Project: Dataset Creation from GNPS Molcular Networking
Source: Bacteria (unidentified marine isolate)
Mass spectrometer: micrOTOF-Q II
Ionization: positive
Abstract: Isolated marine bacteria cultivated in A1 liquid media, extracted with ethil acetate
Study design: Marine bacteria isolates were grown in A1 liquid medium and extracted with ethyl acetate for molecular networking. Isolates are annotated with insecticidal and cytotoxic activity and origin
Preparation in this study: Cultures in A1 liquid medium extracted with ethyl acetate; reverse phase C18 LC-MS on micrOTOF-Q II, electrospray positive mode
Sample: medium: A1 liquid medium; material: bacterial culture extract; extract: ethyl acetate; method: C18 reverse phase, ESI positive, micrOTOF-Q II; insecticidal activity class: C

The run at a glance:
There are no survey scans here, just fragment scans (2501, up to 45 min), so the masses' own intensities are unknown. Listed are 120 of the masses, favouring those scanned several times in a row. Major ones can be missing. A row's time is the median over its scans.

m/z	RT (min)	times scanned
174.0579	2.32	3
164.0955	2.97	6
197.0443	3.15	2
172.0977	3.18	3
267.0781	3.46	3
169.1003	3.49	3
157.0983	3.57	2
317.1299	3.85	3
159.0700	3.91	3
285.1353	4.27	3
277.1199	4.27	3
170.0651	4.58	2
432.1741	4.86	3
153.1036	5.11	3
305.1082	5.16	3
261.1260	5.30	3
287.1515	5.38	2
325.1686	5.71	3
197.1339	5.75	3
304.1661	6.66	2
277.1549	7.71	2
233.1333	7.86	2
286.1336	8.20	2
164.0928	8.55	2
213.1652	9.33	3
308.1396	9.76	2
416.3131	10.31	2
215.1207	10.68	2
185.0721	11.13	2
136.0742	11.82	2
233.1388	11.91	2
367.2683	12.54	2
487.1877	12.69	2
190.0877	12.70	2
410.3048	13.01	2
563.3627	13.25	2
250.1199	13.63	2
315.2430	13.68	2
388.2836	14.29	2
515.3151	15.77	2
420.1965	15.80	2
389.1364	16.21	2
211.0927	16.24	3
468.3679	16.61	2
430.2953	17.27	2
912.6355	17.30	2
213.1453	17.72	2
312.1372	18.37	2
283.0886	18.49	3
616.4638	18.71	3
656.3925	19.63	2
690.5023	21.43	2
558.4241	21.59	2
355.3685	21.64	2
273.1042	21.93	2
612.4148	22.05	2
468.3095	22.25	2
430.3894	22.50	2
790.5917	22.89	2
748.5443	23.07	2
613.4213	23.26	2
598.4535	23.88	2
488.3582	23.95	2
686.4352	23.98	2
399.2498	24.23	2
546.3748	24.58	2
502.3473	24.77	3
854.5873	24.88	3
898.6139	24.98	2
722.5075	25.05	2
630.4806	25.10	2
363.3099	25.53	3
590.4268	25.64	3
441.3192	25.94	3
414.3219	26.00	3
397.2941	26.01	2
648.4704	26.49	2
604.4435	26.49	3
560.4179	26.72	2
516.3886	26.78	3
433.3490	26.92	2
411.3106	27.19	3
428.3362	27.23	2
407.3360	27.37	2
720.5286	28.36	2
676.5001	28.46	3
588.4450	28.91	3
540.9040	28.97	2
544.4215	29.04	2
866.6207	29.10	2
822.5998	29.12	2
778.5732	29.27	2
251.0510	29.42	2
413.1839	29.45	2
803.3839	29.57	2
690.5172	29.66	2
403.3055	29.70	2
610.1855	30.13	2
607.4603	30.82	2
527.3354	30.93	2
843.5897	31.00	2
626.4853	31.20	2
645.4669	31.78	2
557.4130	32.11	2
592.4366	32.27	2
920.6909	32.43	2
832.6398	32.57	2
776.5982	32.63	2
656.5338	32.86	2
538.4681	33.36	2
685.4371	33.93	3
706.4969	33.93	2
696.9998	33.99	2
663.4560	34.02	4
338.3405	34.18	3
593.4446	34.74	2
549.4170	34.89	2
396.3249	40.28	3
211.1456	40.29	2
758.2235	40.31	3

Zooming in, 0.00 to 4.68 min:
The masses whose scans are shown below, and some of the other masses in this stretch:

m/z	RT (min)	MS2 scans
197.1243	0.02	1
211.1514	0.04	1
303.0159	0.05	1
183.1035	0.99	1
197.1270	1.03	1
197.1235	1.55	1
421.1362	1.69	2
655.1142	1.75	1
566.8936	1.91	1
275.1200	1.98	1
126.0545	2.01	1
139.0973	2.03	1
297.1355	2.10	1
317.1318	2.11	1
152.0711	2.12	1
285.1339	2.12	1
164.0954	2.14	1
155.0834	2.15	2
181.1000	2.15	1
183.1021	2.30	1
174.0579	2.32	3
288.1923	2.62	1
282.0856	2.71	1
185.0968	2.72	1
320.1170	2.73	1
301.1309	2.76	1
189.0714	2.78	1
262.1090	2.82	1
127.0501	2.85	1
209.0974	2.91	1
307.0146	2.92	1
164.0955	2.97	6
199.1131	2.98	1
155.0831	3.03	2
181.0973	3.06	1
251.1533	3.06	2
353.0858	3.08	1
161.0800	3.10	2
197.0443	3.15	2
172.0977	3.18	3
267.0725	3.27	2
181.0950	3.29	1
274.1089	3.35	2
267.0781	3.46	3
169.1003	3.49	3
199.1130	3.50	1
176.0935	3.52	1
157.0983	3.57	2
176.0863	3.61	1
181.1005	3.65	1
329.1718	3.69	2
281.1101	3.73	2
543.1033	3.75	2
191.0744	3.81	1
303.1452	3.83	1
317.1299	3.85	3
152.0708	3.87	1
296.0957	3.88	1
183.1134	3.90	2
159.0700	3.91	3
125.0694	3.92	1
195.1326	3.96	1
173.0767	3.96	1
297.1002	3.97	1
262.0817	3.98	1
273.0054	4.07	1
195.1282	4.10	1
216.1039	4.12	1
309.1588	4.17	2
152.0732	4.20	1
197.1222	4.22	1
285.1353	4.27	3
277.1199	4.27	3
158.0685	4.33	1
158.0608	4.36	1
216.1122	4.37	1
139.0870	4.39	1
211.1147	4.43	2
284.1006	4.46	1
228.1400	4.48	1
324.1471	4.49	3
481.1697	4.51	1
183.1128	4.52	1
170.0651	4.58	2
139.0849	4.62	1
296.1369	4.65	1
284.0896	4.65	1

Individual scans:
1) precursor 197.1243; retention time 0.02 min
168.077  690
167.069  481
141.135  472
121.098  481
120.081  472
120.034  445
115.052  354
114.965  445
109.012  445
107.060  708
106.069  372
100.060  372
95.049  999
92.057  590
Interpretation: No confident formula. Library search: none.

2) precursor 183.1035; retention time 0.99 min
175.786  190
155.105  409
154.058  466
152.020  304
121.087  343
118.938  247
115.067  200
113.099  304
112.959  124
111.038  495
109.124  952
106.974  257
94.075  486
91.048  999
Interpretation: Tentative composition C10H15O3+. A better scan would help confirm this. Much of the strong signal is not assigned to this ion.

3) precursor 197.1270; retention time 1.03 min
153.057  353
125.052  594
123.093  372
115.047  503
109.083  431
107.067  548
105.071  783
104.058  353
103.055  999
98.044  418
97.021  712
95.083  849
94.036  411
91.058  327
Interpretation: Low-mass fragments fit 123.093 C7H11N2+. No confident formula. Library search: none.

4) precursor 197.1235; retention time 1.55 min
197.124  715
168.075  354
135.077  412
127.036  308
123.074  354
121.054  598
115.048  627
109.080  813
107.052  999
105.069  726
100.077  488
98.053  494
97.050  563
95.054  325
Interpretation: No confident formula. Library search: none.

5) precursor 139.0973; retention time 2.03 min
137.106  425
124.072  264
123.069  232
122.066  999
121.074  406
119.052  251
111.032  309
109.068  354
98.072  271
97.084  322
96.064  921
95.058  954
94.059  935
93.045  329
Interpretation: Tentative composition C6H11N4+. Much of the strong signal is not assigned to this ion.

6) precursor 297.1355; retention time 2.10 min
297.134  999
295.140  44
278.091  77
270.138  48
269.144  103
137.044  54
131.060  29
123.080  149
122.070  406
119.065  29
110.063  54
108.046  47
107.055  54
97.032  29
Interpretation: Formula candidates: C16H17N4O2+ 0.15. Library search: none.

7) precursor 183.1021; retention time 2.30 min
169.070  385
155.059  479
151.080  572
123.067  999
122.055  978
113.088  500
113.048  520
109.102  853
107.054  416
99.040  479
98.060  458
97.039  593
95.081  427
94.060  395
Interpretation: Precursor loses C2H2O3 to 109.102. Low-mass fragments fit 109.102 C8H13+. No confident formula. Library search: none.

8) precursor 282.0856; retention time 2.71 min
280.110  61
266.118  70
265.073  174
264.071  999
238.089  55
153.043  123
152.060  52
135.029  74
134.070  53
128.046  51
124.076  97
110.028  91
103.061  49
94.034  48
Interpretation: Precursor loses C5H7NO3 to 153.043. Formula candidates: C13H11F3N3O+ 0.20. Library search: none.

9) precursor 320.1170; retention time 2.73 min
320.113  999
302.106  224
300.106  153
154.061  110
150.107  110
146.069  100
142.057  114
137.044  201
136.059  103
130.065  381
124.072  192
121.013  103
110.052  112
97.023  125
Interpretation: Precursor loses H2O to 302.106. No confident formula. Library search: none.

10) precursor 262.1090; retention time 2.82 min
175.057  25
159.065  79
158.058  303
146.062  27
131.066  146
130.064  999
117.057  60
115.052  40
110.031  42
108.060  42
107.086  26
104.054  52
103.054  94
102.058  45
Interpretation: Tentative composition C14H16NO4+. Estimated probability 0.58.
Fragment ions: m/z 159.065 C7H11O4+ (loss of C7H5N); m/z 158.058 C10H8NO+ (loss of C4H8O3); m/z 130.064 C9H8N+ (loss of C5H8O4); m/z 103.054 C8H7+ (loss of C6H9NO4)

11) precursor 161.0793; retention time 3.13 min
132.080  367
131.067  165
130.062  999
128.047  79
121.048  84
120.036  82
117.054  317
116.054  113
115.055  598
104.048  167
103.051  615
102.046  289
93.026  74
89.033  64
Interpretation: Tentative composition C10H10NO+. The selected precursor is its M+1 isotope peak.

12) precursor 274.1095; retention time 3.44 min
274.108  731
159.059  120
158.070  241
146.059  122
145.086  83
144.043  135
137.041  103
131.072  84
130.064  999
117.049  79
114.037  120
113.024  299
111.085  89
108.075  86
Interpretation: Low-mass fragments fit 113.024 C5H5O3+. No confident formula. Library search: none.

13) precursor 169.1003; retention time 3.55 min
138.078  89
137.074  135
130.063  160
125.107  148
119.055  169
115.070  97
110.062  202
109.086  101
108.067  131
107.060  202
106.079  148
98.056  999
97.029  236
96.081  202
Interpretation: Precursor loses CH4O to 137.074. No confident formula. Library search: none.

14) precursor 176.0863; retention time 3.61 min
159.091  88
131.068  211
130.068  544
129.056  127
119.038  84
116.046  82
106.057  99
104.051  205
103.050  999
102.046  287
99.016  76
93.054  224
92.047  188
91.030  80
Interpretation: Low-mass fragments fit 93.054 C3H9O3+. No confident formula. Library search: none.

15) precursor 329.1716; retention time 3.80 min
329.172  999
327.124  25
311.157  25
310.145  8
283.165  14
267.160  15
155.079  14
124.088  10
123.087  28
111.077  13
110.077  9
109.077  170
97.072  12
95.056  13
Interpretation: Precursor loses H2O to 311.157. Low-mass fragments fit 109.077 C6H9N2+. Formula candidates: C16H21N6O2+ 0.25. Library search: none.

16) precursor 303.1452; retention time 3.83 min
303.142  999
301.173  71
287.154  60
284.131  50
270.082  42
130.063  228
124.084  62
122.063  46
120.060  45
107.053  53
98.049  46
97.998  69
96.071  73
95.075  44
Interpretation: No confident formula. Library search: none.

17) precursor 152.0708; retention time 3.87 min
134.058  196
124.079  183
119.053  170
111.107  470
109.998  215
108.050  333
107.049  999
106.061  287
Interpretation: Composition C8H10NO2+; not identified further. Much of the strong signal is not assigned to this ion.

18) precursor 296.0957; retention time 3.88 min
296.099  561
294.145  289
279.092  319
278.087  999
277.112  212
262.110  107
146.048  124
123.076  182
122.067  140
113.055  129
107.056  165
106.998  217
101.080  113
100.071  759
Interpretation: Low-mass fragments fit 101.080 C3H9N4+. No confident formula. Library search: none.

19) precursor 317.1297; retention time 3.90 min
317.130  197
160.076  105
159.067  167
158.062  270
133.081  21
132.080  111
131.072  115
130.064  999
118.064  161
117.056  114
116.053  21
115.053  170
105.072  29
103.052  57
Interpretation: Tentative composition C20H17N2O2+. Estimated probability 0.61.
Fragment ions: m/z 317.130 precursor; m/z 160.076 C10H10NO+ (loss of C10H7NO); m/z 132.080 C9H10N+ (loss of C11H7NO2); m/z 130.064 C9H8N+ (loss of C11H9NO2); m/z 118.064 C8H8N+ (loss of C12H9NO2); m/z 115.053 C9H7+; m/z 103.052 C8H7+

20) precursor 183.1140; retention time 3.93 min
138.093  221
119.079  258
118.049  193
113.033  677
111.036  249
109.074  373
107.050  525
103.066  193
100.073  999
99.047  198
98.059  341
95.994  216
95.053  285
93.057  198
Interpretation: Precursor loses CH3NO to 138.093. No confident formula. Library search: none.

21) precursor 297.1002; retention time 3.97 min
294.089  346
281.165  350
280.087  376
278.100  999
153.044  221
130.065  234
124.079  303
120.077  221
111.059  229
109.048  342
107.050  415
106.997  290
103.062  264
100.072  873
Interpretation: No confident formula. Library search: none.

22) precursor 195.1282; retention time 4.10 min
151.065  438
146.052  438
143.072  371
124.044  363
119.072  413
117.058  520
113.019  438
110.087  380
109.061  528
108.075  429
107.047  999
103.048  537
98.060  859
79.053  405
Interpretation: No confident formula. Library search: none.

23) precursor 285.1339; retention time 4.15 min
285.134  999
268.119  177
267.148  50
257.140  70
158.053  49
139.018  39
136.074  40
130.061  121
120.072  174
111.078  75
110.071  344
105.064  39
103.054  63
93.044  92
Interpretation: Tentative composition C15H17N4O2+. Estimated probability 0.83. Class: Carboxylic acids and derivatives. A better scan would help confirm this.
Fragment ions: m/z 285.134 precursor; m/z 257.140 C14H17N4O+ (loss of CO); m/z 130.061 C4H8N3O2+ (loss of C11H9N); m/z 110.071 C5H8N3+ (loss of C10H9NO2); m/z 105.064 C3H9N2O2+ (loss of C12H8N2); m/z 103.054 C8H7+ (loss of C7H10N4O2); m/z 93.044 C5H5N2+ (loss of C10H12N2O2)
Candidates, with the chance of each: Phe-his, NC(Cc1ccccc1)C(=O)NC(Cc1cnc[nH]1)C(=O)O as [M+H-H2O]+ 0.24; CYCLO(-HIS-PHE), O=C1NC(Cc2cnc[nH]2)C(=O)NC1Cc1ccccc1 as [M+H]+ 0.23; none of these 0.53

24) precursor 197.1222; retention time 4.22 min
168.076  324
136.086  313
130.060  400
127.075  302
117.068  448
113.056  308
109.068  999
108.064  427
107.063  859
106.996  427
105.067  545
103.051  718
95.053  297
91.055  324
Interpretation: No confident formula. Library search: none.

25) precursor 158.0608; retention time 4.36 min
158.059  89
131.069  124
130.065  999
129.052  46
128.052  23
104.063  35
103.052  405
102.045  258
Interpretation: Tentative composition C10H8NO+. This ion alone may not settle the call. Estimated probability 0.88.
Fragment ions: m/z 158.059 precursor; m/z 130.065 C9H8N+ (loss of CO)

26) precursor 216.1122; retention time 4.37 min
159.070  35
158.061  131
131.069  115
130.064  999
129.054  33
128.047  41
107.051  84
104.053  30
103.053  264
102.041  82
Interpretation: Formula candidates: C12H14N3O+ 0.39. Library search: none.

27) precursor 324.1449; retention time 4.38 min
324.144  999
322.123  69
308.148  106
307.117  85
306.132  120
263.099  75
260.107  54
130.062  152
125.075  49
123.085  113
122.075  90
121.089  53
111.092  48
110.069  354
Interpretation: Precursor loses NH3 to 307.117, H2O to 306.132. Low-mass fragments fit 111.092 C6H11N2+. No confident formula. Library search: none.

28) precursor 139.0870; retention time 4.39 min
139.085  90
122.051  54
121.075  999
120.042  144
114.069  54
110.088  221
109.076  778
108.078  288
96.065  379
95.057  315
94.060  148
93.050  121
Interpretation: Ion C7H11N2O+, likely [M+H]+ of C7H10N2O; structure open. A better scan would help confirm this. Estimated probability 0.92.
Fragment ions: m/z 139.085 precursor; m/z 121.075 C7H9N2+ (loss of H2O); m/z 109.076 C6H9N2+ (loss of CH2O)
Candidates for C7H10N2O [M+H]+, with the chance of each: 2-(3-methylpyrazin-2-yl)ethanol, Cc1nccnc1CCO 0.14; none of these 0.86

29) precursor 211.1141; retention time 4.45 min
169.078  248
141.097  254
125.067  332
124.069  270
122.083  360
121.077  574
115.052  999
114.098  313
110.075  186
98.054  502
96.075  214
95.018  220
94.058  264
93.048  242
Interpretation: No confident formula. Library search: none.

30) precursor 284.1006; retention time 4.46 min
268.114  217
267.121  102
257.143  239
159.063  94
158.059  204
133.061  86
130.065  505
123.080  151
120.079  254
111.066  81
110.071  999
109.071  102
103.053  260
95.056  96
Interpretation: No confident formula. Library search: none.

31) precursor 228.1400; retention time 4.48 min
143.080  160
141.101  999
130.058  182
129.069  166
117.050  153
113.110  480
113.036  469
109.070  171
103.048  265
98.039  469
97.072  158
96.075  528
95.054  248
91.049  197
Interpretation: Low-mass fragments fit 103.048 C3H7N2O2+. No confident formula. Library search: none.

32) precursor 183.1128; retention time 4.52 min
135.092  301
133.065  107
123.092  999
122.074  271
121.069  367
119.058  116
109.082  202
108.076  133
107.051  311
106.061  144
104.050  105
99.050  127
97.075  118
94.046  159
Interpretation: Precursor loses C2H4O2 to 123.092. Low-mass fragments fit 123.092 C7H11N2+. No confident formula. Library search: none.

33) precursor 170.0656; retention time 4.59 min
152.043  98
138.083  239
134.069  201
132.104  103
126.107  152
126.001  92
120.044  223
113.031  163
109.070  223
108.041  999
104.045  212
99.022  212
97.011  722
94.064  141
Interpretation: Formula candidates: C4H12NO6+ 0.14. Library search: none.

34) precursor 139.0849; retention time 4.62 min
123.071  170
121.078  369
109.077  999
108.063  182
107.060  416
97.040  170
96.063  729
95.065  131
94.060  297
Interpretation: Tentative composition C7H11N2O+. A better scan would help confirm this.

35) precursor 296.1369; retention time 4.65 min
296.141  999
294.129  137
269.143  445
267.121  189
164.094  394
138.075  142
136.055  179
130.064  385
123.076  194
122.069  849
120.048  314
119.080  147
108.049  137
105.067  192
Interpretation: Precursor loses C5H8O4 to 164.094. No confident formula. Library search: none.

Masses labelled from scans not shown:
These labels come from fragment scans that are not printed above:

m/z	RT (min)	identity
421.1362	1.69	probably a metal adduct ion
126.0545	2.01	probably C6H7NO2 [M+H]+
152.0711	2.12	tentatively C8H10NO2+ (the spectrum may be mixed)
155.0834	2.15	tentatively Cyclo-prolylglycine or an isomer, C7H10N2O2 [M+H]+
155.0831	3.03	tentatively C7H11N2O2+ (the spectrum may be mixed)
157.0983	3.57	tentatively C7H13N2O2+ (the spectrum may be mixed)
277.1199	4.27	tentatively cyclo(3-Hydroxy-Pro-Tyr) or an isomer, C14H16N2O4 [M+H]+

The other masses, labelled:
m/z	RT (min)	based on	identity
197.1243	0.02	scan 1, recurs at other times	not assigned (perhaps background, or a peak's tail)
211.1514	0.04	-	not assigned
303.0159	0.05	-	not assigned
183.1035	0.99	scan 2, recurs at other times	tentatively C10H15O3+ (the spectrum may be mixed) (perhaps background, or a peak's tail)
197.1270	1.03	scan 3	not assigned
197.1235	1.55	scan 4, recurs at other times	not assigned (perhaps background, or a peak's tail)
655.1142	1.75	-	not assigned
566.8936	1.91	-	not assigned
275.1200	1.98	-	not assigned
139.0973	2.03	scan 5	tentatively C6H11N4+ (the spectrum may be mixed)
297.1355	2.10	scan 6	not assigned
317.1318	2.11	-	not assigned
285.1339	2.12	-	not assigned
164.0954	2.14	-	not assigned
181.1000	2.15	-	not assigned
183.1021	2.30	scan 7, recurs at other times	not assigned (perhaps background, or a peak's tail)
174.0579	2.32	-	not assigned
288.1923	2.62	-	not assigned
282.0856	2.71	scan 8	not assigned
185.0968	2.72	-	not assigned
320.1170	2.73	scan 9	not assigned
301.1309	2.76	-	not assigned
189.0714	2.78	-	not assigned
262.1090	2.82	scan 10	tentatively C14H16NO4+
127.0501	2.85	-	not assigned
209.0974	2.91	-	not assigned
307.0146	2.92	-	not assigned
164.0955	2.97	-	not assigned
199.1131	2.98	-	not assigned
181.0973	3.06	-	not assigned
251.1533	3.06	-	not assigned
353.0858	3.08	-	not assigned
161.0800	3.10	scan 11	perhaps an isotope peak of C10H10NO+
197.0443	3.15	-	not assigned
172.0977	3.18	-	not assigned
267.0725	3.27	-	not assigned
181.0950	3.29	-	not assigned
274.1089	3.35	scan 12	not assigned
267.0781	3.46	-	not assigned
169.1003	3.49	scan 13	not assigned
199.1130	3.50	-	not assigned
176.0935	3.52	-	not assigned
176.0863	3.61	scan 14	not assigned
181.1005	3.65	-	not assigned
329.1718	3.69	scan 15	not assigned
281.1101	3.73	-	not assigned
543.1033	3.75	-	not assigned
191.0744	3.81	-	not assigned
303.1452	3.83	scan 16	not assigned
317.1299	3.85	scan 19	tentatively C20H17N2O2+
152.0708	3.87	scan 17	probably C8H10NO2+ (the spectrum may be mixed)
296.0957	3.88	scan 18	not assigned
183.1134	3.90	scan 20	not assigned
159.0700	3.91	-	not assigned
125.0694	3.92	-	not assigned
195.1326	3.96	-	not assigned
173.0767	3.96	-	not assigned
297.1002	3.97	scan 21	not assigned
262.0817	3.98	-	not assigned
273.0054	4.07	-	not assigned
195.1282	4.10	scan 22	not assigned
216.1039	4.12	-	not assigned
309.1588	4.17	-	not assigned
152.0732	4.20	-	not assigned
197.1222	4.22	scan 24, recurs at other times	not assigned (perhaps background, or a peak's tail)
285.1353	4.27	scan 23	tentatively C15H17N4O2+
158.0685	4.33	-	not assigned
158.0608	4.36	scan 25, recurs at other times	tentatively C10H8NO+ (perhaps background, or a peak's tail)
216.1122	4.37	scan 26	not assigned
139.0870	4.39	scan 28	probably C7H10N2O [M+H]+
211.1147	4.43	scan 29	not assigned
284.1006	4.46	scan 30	not assigned
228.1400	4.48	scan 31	not assigned
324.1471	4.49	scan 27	not assigned
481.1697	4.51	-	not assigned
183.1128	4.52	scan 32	not assigned
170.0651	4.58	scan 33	not assigned
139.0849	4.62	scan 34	tentatively C7H11N2O+
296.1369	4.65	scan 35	not assigned
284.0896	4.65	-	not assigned